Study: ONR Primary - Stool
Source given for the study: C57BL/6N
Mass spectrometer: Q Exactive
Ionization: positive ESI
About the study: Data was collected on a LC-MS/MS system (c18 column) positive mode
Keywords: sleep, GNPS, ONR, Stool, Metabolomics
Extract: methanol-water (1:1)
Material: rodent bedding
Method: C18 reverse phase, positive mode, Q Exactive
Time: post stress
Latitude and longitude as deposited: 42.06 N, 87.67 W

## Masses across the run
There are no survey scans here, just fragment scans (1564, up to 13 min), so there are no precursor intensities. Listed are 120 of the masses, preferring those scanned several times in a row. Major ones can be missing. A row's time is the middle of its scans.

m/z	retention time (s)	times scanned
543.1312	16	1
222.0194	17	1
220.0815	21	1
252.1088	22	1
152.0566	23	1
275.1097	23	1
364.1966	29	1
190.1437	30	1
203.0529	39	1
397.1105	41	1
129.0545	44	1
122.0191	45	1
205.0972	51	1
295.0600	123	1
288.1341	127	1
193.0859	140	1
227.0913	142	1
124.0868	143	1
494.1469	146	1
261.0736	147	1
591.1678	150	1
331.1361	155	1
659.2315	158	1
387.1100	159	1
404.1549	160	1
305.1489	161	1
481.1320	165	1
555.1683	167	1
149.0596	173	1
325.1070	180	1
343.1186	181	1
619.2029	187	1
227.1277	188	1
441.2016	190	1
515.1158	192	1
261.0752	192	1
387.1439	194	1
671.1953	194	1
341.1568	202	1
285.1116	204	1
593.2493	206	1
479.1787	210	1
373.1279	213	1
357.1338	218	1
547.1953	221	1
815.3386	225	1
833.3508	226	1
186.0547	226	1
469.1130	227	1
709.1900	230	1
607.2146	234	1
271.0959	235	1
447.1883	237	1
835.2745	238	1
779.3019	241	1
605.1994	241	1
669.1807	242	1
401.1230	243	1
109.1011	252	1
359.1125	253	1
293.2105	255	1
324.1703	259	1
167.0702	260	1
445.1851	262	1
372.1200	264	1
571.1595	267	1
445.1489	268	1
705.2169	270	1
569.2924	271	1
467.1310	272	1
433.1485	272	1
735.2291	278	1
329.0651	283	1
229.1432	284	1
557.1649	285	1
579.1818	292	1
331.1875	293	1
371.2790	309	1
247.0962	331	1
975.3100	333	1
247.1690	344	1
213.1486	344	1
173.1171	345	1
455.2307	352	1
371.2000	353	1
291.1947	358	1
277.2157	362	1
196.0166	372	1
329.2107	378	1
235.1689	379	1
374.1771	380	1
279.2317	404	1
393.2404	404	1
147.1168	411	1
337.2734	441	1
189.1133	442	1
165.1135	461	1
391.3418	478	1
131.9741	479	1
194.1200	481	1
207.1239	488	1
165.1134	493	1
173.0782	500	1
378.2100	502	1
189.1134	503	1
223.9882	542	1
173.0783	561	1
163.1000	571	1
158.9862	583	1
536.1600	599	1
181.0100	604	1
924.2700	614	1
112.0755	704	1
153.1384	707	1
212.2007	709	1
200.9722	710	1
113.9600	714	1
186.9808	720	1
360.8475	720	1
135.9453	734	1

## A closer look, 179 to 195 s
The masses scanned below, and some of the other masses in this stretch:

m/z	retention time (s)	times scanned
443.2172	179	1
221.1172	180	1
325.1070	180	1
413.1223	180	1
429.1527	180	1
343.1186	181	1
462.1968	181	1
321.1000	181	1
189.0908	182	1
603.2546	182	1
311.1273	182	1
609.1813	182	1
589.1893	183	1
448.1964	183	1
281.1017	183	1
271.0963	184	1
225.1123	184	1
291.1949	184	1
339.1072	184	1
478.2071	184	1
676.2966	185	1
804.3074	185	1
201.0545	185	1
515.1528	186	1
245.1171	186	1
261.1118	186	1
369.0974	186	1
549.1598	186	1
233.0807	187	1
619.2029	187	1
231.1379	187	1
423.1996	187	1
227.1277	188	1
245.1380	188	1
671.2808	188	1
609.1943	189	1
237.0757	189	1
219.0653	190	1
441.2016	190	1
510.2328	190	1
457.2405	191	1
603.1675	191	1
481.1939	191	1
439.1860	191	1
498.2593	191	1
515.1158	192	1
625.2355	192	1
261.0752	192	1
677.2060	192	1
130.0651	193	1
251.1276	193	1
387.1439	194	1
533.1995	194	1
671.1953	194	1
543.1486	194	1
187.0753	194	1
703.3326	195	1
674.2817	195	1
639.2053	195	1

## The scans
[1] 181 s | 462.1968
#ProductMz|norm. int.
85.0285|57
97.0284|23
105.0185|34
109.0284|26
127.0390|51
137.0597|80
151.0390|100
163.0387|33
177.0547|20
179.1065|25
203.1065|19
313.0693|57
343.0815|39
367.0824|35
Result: Likely formula C20H28O11 ([M+NH4]+, ion C20H32NO11+). Confidence 0.99.
Assigned peaks: 203.1065 C13H15O2+; 179.1065 C11H15O2+; 177.0547 C10H9O3+; 163.0387 C9H7O3+; 151.0390 C8H7O3+; 137.0597 C8H9O2+; 127.0390 C6H7O3+; 109.0284 C6H5O2+; 105.0185 C3H5O4+; 97.0284 C5H5O2+; 85.0285 C4H5O2+

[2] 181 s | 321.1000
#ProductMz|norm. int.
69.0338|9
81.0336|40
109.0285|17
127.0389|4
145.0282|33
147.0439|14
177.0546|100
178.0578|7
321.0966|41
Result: Candidate ion formulas, none certain: C13H21O7S+, score 0.52; C16H18ClN2O3+, score 0.13. Top candidate: [M+H]+ of C13H20O7S. If C13H21O7S+: peaks explained: 177.0546 C10H9O3+, 147.0439 C9H7O2+, 145.0282 C9H5O2+, 127.0389 C6H7O3+, 109.0285 C6H5O2+, 81.0336 C5H5O+, 69.0338 C4H5O+.

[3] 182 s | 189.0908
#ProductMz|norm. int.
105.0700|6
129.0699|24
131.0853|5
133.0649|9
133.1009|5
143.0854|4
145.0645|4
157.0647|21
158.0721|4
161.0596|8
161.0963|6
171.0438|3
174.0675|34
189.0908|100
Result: Composition C12H13O2+; not identified further. Confidence 1.00.
Assigned peaks: 189.0908 C12H13O2+ precursor; 174.0675 C11H10O2+•; 161.0963 C11H13O+ (CO lost); 161.0596 C10H9O2+ (C2H4 lost); 158.0721 C11H10O+•; 157.0647 C11H9O+ (CH4O lost); 145.0645 C10H9O+ (C2H4O lost); 143.0854 C11H11+ (CH2O2 lost); 133.1009 C10H13+ (C2O2 lost); 133.0649 C9H9O+ (C3H4O lost); 131.0853 C10H11+ (C2H2O2 lost); 129.0699 C10H9+ (C2H4O2 lost); 105.0700 C8H9+ (C4H4O2 lost)

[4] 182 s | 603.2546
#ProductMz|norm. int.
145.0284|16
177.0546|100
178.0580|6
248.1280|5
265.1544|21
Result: Composition C30H39N2O11+; not identified further. Confidence 0.99.
Assigned peaks: 265.1544 C14H21N2O3+; 248.1280 C14H18NO3+; 177.0546 C10H9O3+; 145.0284 C9H5O2+

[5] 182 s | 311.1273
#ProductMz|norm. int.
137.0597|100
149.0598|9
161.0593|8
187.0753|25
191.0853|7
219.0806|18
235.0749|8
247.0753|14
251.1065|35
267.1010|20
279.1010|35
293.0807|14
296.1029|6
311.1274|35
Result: Composition C19H19O4+; not identified further. Confidence 0.99.
Assigned peaks: 311.1274 C19H19O4+ precursor; 279.1010 C18H15O3+ (CH4O lost); 267.1010 C17H15O3+ (C2H4O lost); 251.1065 C17H15O2+ (C2H4O2 lost); 247.0753 C17H11O2+; 235.0749 C16H11O2+ (C3H8O2 lost); 219.0806 C16H11O+ (C3H8O3 lost); 191.0853 C15H11+ (C4H8O4 lost); 187.0753 C12H11O2+ (C7H8O2 lost); 161.0593 C10H9O2+ (C9H10O2 lost); 149.0598 C9H9O2+ (C10H10O2 lost); 137.0597 C8H9O2+ (C11H10O2 lost)

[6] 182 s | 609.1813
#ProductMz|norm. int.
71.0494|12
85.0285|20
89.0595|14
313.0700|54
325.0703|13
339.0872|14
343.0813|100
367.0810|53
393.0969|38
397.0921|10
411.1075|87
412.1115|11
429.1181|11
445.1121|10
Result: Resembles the [M+H-H2O]+ spectrum of Neoeriocitrin (CC1OC(OC2C(Oc3cc(O)c4c(c3)OC(c3ccc(O)c(O)c3)CC4=O)OC(CO)C(O)C2O)C(O)C(O)C1O, m/z 579.1708); the precursor differs by +CH2O. That gives C28H33O15+. The formula is firmer than the structure.
Assigned peaks: 445.1121 C22H21O10+ (C6H12O5 lost); 429.1181 C22H21O9+ (C6H12O6 lost); 411.1075 C22H19O8+ (C6H14O7 lost); 397.0921 C21H17O8+; 367.0810 C20H15O7+; 343.0813 C18H15O7+; 339.0872 C19H15O6+; 325.0703 C18H13O6+; 313.0700 C17H13O6+; 85.0285 C4H5O2+; 71.0494 C4H7O+

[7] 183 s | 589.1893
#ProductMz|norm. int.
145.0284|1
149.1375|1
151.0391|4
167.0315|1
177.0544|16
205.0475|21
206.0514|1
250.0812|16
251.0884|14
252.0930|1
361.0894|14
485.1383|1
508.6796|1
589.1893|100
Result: Likely formula C27H34O13 ([M+Na]+, ion C27H34NaO13+). Confidence 0.98.
Chance of each structure for C27H34O13 [M+Na]+: COc1cc(C=CC(=O)OCC2OC(Oc3c(OC)cc(CC(O)CO)cc3OC)C(O)C(O)C2O)ccc1O (in silico), p=0.14; not listed, p=0.86
Assigned peaks: 589.1893 C27H34NaO13+ precursor; 361.0894 C16H18NaO8+; 251.0884 C11H16NaO5+; 250.0812 C11H15NaO5+•; 205.0475 C9H10NaO4+; 177.0544 C10H9O3+; 167.0315 C6H8NaO4+; 151.0391 C8H7O3+; 145.0284 C9H5O2+

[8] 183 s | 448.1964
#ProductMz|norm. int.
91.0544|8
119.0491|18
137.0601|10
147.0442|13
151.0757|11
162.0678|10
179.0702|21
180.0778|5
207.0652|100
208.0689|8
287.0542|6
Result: Composition C23H30NO8+; not identified further. Confidence 0.95.
Assigned peaks: 287.0542 C15H11O6+ (C8H19NO2 lost); 207.0652 C11H11O4+; 179.0702 C10H11O3+; 151.0757 C9H11O2+; 147.0442 C9H7O2+; 137.0601 C8H9O2+; 119.0491 C8H7O+; 91.0544 C7H7+

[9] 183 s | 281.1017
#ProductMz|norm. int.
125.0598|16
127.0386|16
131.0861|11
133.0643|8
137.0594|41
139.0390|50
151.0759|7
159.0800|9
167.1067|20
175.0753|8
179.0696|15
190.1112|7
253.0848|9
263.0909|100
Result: Likely formula C14H16O6 ([M+H]+, ion C14H17O6+). Confidence 0.79.
Assigned peaks: 263.0909 C14H15O5+ (H2O lost); 179.0696 C10H11O3+ (C4H6O3 lost); 175.0753 C11H11O2+ (C3H6O4 lost); 167.1067 C10H15O2+ (C4H2O4 lost); 159.0800 C11H11O+ (C3H6O5 lost); 151.0759 C9H11O2+ (C5H6O4 lost); 139.0390 C7H7O3+ (C7H10O3 lost); 137.0594 C8H9O2+ (C6H8O4 lost); 133.0643 C9H9O+ (C5H8O5 lost); 131.0861 C10H11+ (C4H6O6 lost); 127.0386 C6H7O3+ (C8H10O3 lost); 125.0598 C7H9O2+ (C7H8O4 lost)

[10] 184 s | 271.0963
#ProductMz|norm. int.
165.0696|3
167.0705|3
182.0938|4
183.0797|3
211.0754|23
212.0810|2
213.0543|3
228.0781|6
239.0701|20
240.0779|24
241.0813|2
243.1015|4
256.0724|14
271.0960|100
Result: Likely formula C16H14O4 ([M+H]+, ion C16H15O4+). Confidence 0.90.
Chance of each structure for C16H14O4 [M+H]+: COc1cc(O)c2c(ccc3cc(OC)c(O)cc32)c1 (in silico), p=0.07; 3,5-dimethoxy-2,7-phenanthrenediol, COc1cc2c(ccc3cc(O)cc(OC)c32)cc1O, p=0.06; COc1cc(O)c2c(ccc3cc(O)c(OC)cc32)c1 (in silico), p=0.03; not listed, p=0.84
Assigned peaks: 271.0960 C16H15O4+ precursor; 256.0724 C15H12O4+•; 243.1015 C15H15O3+ (CO lost); 240.0779 C15H12O3+•; 239.0701 C15H11O3+ (CH4O lost); 228.0781 C14H12O3+•; 213.0543 C13H9O3+ (C3H6O lost); 211.0754 C14H11O2+ (C2H4O2 lost); 183.0797 C13H11O+ (C3H4O3 lost); 167.0705 C9H11O3+ (C7H4O lost); 165.0696 C13H9+ (C3H6O4 lost)

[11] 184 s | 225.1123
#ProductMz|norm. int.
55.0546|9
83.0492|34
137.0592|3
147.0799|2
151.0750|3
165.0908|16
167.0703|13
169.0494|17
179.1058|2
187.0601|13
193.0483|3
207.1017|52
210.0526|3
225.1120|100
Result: Likely formula C12H16O4 ([M+H]+, ion C12H17O4+). Confidence 0.94.
Chance of each structure for C12H16O4 [M+H]+: 2,2,7,7-tetramethyl-3,8-dihydropyrano[4,3-b]pyran-4,5-dione, CC1(C)CC2=C(C(=O)CC(C)(C)O2)C(=O)O1, p=0.12; not listed, p=0.88
Assigned peaks: 225.1120 C12H17O4+ precursor; 207.1017 C12H15O3+ (H2O lost); 179.1058 C11H15O2+ (CH2O2 lost); 169.0494 C8H9O4+ (C4H8 lost); 167.0703 C9H11O3+ (C3H6O lost); 165.0908 C10H13O2+ (C2H4O2 lost); 151.0750 C9H11O2+ (C3H6O2 lost); 147.0799 C10H11O+ (C2H6O3 lost); 137.0592 C8H9O2+ (C4H8O2 lost); 83.0492 C5H7O+ (C7H10O3 lost); 55.0546 C4H7+ (C8H10O4 lost)

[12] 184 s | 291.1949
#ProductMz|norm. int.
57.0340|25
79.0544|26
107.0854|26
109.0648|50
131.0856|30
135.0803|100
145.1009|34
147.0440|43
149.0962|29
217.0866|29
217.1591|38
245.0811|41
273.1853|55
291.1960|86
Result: Composition C18H27O3+; not identified further. Confidence 1.00.
Assigned peaks: 291.1960 C18H27O3+ precursor; 273.1853 C18H25O2+ (H2O lost); 217.1591 C15H21O+ (C3H6O2 lost); 149.0962 C10H13O+ (C8H14O2 lost); 147.0440 C9H7O2+ (C9H20O lost); 145.1009 C11H13+ (C7H14O3 lost); 135.0803 C9H11O+ (C9H16O2 lost); 131.0856 C10H11+ (C8H16O3 lost); 109.0648 C7H9O+ (C11H18O2 lost); 107.0854 C8H11+ (C10H16O3 lost); 79.0544 C6H7+; 57.0340 C3H5O+

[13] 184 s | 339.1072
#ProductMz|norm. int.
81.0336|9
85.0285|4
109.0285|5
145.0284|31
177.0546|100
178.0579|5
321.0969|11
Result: Composition C16H19O8+; not identified further. Confidence 1.00.
Assigned peaks: 321.0969 C16H17O7+ (H2O lost); 177.0546 C10H9O3+ (C6H10O5 lost); 145.0284 C9H5O2+ (C7H14O6 lost); 109.0285 C6H5O2+; 85.0285 C4H5O2+; 81.0336 C5H5O+

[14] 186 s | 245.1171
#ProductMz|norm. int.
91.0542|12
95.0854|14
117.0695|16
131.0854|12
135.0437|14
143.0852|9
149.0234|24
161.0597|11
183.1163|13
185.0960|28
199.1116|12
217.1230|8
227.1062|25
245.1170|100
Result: Composition C15H17O3+; not identified further. Confidence 1.00.
Assigned peaks: 245.1170 C15H17O3+ precursor; 227.1062 C15H15O2+ (H2O lost); 217.1230 C14H17O2+ (CO lost); 199.1116 C14H15O+ (CH2O2 lost); 185.0960 C13H13O+ (C2H4O2 lost); 183.1163 C14H15+ (CH2O3 lost); 161.0597 C10H9O2+ (C5H8O lost); 149.0234 C8H5O3+ (C7H12 lost); 143.0852 C11H11+ (C4H6O3 lost); 135.0437 C8H7O2+ (C7H10O lost); 131.0854 C10H11+ (C5H6O3 lost); 117.0695 C9H9+ (C6H8O3 lost); 95.0854 C7H11+ (C8H6O3 lost); 91.0542 C7H7+ (C8H10O3 lost)

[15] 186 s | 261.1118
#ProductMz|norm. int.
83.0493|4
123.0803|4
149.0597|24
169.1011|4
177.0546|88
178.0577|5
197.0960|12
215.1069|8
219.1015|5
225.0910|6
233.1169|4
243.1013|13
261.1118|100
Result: Composition C15H17O4+; not identified further. Confidence 1.00.
Assigned peaks: 261.1118 C15H17O4+ precursor; 243.1013 C15H15O3+ (H2O lost); 233.1169 C14H17O3+ (CO lost); 225.0910 C15H13O2+ (2 H2O lost); 219.1015 C13H15O3+ (C2H2O lost); 215.1069 C14H15O2+ (CH2O2 lost); 197.0960 C14H13O+ (CH2O2 + H2O lost); 177.0546 C10H9O3+ (C5H8O lost); 169.1011 C13H13+ (C2H4O4 lost); 149.0597 C9H9O2+ (C6H8O2 lost); 123.0803 C8H11O+ (C7H6O3 lost); 83.0493 C5H7O+ (C10H10O3 lost)

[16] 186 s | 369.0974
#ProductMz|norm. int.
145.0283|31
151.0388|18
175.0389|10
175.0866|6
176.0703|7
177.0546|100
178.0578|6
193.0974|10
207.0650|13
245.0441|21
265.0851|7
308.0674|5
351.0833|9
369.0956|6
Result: Likely formula C20H16O7 ([M+H]+, ion C20H17O7+). Confidence 0.78.
Assigned peaks: 369.0956 C20H17O7+ precursor; 265.0851 C17H13O3+ (C3H4O4 lost); 245.0441 C13H9O5+ (C7H8O2 lost); 207.0650 C11H11O4+ (C9H6O3 lost); 177.0546 C10H9O3+ (C10H8O4 lost); 175.0389 C10H7O3+ (C10H10O4 lost); 151.0388 C8H7O3+; 145.0283 C9H5O2+

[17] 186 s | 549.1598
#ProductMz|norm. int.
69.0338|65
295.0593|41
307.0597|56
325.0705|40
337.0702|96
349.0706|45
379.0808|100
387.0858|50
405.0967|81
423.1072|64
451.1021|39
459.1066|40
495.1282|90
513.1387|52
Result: Level 3: related to the [M+H]+ ion of Isoviolanthin, CC1OC(c2c(O)c(C3OC(CO)C(O)C(O)C3O)c3oc(-c4ccc(O)cc4)cc(=O)c3c2O)C(O)C(O)C1O, with -CH2O (-30.0106 Da). So [M+H]+ of C26H28O13. The scaffold is a hypothesis.
Assigned peaks: 513.1387 C26H25O11+ (2 H2O lost); 495.1282 C26H23O10+ (3 H2O lost); 459.1066 C26H19O8+; 451.1021 C24H19O9+; 423.1072 C23H19O8+; 405.0967 C23H17O7+; 387.0858 C23H15O6+; 337.0702 C19H13O6+; 325.0705 C18H13O6+; 307.0597 C18H11O5+; 295.0593 C17H11O5+; 69.0338 C4H5O+

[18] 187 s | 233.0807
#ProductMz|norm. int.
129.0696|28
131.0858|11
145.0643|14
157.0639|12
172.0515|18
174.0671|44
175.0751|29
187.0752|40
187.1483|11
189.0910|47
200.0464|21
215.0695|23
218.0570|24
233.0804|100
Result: Composition C13H13O4+; not identified further. Confidence 0.98.
Assigned peaks: 233.0804 C13H13O4+ precursor; 218.0570 C12H10O4+•; 215.0695 C13H11O3+ (H2O lost); 200.0464 C12H8O3+•; 189.0910 C12H13O2+ (CO2 lost); 187.0752 C12H11O2+ (CH2O2 lost); 175.0751 C11H11O2+ (C2H2O2 lost); 174.0671 C11H10O2+•; 172.0515 C11H8O2+•; 157.0639 C11H9O+ (C2H4O3 lost); 145.0643 C10H9O+ (C3H4O3 lost); 131.0858 C10H11+ (C3H2O4 lost); 129.0696 C10H9+ (C3H4O4 lost)

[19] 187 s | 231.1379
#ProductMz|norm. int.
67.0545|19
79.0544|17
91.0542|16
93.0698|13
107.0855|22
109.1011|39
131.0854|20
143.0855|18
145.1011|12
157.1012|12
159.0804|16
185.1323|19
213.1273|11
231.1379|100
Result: Composition C15H19O2+; not identified further. Confidence 1.00.
Assigned peaks: 231.1379 C15H19O2+ precursor; 213.1273 C15H17O+ (H2O lost); 185.1323 C14H17+ (CH2O2 lost); 159.0804 C11H11O+ (C4H8O lost); 157.1012 C12H13+ (C3H6O2 lost); 145.1011 C11H13+ (C4H6O2 lost); 143.0855 C11H11+ (C4H8O2 lost); 131.0854 C10H11+ (C5H8O2 lost); 109.1011 C8H13+ (C7H6O2 lost); 107.0855 C8H11+ (C7H8O2 lost); 93.0698 C7H9+ (C8H10O2 lost); 91.0542 C7H7+ (C8H12O2 lost); 79.0544 C6H7+ (C9H12O2 lost); 67.0545 C5H7+ (C10H12O2 lost)

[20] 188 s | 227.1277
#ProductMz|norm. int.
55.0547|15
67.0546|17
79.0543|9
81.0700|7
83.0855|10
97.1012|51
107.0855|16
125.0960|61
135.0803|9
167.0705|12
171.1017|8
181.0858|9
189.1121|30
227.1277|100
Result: Composition C12H19O4+; not identified further. Confidence 1.00.
Assigned peaks: 227.1277 C12H19O4+ precursor; 189.1121 C9H17O4+ (C3H2 lost); 181.0858 C10H13O3+ (C2H6O lost); 171.1017 C9H15O3+ (C3H4O lost); 167.0705 C9H11O3+ (C3H8O lost); 135.0803 C9H11O+ (C3H8O3 lost); 125.0960 C8H13O+ (C4H6O3 lost); 107.0855 C8H11+ (C4H8O4 lost); 97.1012 C7H13+ (C5H6O4 lost); 83.0855 C6H11+ (C6H8O4 lost); 81.0700 C6H9+ (C6H10O4 lost); 79.0543 C6H7+ (C6H12O4 lost); 67.0546 C5H7+ (C7H12O4 lost); 55.0547 C4H7+ (C8H12O4 lost)

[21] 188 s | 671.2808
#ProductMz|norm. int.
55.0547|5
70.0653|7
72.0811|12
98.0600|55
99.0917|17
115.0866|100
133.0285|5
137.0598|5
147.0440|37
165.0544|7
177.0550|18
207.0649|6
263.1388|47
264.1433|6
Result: Low-mass fragments fit 137.0598 C8H9O2+, 115.0866 C5H11N2O+, 99.0917 C5H11N2+, 98.0600 C5H8NO+, 72.0811 C4H10N+, 70.0653 C4H8N+, 55.0547 C4H7+. Candidate ion formulas, none certain: C34H43N2O12+, score 0.23.

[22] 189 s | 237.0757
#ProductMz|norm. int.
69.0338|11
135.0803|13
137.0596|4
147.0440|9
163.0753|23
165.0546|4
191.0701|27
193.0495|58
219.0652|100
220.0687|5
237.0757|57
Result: [M+H]+ of C12H12O5; best candidate, uncertain: Radicinin, CC=Cc1cc2c(c(=O)o1)C(=O)C(O)C(C)O2. Confidence 0.65.
Chance of each structure for C12H12O5 [M+H]+: Radicinin, CC=Cc1cc2c(c(=O)o1)C(=O)C(O)C(C)O2, p=0.65; not listed, p=0.35
Assigned peaks: 237.0757 C12H13O5+ precursor; 219.0652 C12H11O4+ (H2O lost); 193.0495 C10H9O4+ (C2H4O lost); 191.0701 C11H11O3+ (CH2O2 lost); 165.0546 C9H9O3+ (C3H4O2 lost); 163.0753 C10H11O2+ (C2H2O3 lost); 147.0440 C9H7O2+ (C3H6O3 lost); 137.0596 C8H9O2+ (C4H4O3 lost); 135.0803 C9H11O+ (C3H2O4 lost); 69.0338 C4H5O+ (C8H8O4 lost)

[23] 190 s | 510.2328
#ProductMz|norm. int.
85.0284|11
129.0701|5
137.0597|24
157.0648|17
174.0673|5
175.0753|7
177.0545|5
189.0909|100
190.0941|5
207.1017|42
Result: Likely formula C25H32O10 ([M+NH4]+, ion C25H36NO10+). Confidence 0.99.
Chance of each structure for C25H32O10 [M+NH4]+: COc1cc(C2c3cc(O)ccc3CC(CO)C2COC2OC(CO)C(O)C(O)C2O)ccc1O, p=0.06; Schizandriside, COc1cc(C2c3cc(O)c(OC)cc3CC(CO)C2COC2OCC(O)C(O)C2O)ccc1O, p=0.04; not listed, p=0.90
Assigned peaks: 207.1017 C12H15O3+; 189.0909 C12H13O2+; 177.0545 C10H9O3+; 175.0753 C11H11O2+; 157.0648 C11H9O+; 137.0597 C8H9O2+; 129.0701 C10H9+; 85.0284 C4H5O2+

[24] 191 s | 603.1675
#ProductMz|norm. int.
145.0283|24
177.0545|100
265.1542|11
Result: Best ion formula, uncertain: C27H32NaO14+. Confidence 0.72.
Assigned peaks: 177.0545 C10H9O3+; 145.0283 C9H5O2+

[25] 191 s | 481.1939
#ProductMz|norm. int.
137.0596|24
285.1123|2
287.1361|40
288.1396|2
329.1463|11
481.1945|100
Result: Candidate ion formulas, none certain: C24H30N2NaO7+, score 0.14.

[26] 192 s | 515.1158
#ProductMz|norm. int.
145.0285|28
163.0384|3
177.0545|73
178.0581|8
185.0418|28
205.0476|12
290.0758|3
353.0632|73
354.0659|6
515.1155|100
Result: Likely formula C23H24O12 ([M+Na]+, ion C23H24NaO12+). Confidence 0.93.
Assigned peaks: 515.1155 C23H24NaO12+ precursor; 353.0632 C17H14NaO7+ (C6H10O5 lost); 205.0476 C9H10NaO4+; 185.0418 C6H10NaO5+; 177.0545 C10H9O3+; 163.0384 C9H7O3+; 145.0285 C9H5O2+

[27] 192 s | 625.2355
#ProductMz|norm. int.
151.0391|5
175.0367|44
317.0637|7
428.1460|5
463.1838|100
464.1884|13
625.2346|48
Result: Best ion formula, uncertain: C30H38N2NaO11+. Another ion of the same compound would help confirm this. Confidence 0.50.
Assigned peaks: 625.2346 C30H38N2NaO11+ precursor; 463.1838 C24H28N2NaO6+ (C6H10O5 lost); 428.1460 C24H23NNaO5+ (C6H15NO6 lost); 317.0637 C14H14NaO7+; 175.0367 C8H8NaO3+; 151.0391 C8H7O3+

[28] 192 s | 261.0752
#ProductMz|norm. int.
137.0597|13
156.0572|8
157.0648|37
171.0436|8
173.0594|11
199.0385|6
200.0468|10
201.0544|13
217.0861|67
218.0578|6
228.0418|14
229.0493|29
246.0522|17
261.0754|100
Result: Likely formula C14H12O5 ([M+H]+, ion C14H13O5+). Confidence 0.95.
Chance of each structure for C14H12O5 [M+H]+: COc1cc2cc3c(cc2c(OC)c1O)COC3=O, p=0.14; not listed, p=0.86
Assigned peaks: 261.0754 C14H13O5+ precursor; 246.0522 C13H10O5+•; 229.0493 C13H9O4+ (CH4O lost); 228.0418 C13H8O4+•; 217.0861 C13H13O3+ (CO2 lost); 201.0544 C12H9O3+ (C2H4O2 lost); 200.0468 C12H8O3+•; 199.0385 C12H7O3+ (C2H6O2 lost); 173.0594 C11H9O2+ (C3H4O3 lost); 171.0436 C11H7O2+ (C3H6O3 lost); 157.0648 C11H9O+ (C3H4O4 lost); 156.0572 C11H8O+•; 137.0597 C8H9O2+ (C6H4O3 lost)

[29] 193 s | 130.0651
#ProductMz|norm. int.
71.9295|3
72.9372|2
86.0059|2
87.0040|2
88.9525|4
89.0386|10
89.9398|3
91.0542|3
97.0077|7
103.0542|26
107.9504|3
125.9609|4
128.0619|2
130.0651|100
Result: Composition C9H8N+; not identified further. Confidence 0.99.
Assigned peaks: 103.0542 C8H7+ (HCN lost); 91.0542 C7H7+ (C2HN lost); 89.0386 C7H5+ (C2H3N lost)

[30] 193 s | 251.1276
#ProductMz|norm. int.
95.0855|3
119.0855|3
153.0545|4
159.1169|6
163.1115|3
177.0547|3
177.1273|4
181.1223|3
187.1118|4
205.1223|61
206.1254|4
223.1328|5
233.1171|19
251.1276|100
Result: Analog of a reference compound (CC(C(=O)O)=C1CCC2(C)CCC(O)C(C)C2C1=O); mass difference -16.0313, -CH4. That gives C14H18O4 ([M+H]+). The scaffold is a hypothesis.
Assigned peaks: 251.1276 C14H19O4+ precursor; 233.1171 C14H17O3+ (H2O lost); 205.1223 C13H17O2+ (CH2O2 lost); 187.1118 C13H15O+ (CH2O2 + H2O lost); 177.1273 C12H17O+ (C2H2O3 lost); 159.1169 C12H15+ (C2H4O4 lost); 119.0855 C9H11+ (C5H8O4 lost); 95.0855 C7H11+ (C7H8O4 lost)

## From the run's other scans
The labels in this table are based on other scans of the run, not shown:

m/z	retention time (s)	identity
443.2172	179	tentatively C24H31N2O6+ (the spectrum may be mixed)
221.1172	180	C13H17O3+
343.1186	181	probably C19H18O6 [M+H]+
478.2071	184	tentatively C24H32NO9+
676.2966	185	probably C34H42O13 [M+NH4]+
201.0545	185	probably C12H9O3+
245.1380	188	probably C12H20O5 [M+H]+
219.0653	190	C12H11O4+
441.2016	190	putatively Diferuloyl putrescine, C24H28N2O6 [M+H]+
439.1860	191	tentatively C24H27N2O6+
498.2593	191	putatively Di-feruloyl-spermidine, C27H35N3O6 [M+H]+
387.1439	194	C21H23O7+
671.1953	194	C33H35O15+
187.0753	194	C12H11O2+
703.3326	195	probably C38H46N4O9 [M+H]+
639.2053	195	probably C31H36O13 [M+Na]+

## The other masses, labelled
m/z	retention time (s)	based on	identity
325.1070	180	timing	probably [M+H-H2O]+ of the molecule that gives 343.1186 (C19H18O6)
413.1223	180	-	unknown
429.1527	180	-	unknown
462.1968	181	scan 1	probably C20H28O11 [M+NH4]+
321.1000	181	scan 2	unknown
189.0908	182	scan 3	C12H13O2+
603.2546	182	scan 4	C30H39N2O11+
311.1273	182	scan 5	C19H19O4+
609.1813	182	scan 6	C28H33O15+
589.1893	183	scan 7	probably C27H34O13 [M+Na]+
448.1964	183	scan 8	C23H30NO8+
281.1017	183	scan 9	probably C14H16O6 [M+H]+
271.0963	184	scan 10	probably C16H14O4 [M+H]+
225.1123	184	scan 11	probably C12H16O4 [M+H]+
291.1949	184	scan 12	C18H27O3+
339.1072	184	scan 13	C16H19O8+
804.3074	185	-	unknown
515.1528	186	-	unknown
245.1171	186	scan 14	C15H17O3+
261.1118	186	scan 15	C15H17O4+
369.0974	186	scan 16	probably C20H16O7 [M+H]+
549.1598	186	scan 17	probably C26H28O13 [M+H]+
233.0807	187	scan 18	C13H13O4+
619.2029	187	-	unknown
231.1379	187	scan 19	C15H19O2+
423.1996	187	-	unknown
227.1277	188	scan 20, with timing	probably [M+H-H2O]+ of the molecule that gives 245.1380 (C12H20O5)
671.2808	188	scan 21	unknown
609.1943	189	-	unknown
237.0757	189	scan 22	tentatively Radicinin, C12H12O5 [M+H]+
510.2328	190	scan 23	probably C25H32O10 [M+NH4]+
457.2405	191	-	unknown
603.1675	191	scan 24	tentatively C27H32NaO14+
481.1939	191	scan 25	unknown
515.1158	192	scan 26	probably C23H24O12 [M+Na]+
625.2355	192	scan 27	tentatively C30H38N2NaO11+
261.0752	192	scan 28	probably C14H12O5 [M+H]+
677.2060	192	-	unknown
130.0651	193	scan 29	C9H8N+
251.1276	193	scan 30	probably C14H18O4 [M+H]+
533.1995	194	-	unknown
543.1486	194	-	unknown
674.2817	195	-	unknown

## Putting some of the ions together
- At 181 s, 2 masses probably come from one molecule, C19H18O6: 343.1186 [M+H]+ and 325.1070 [M+H-H2O]+.
- At 188 s, 2 masses probably come from one molecule, C12H20O5: 245.1380 [M+H]+ and 227.1277 [M+H-H2O]+.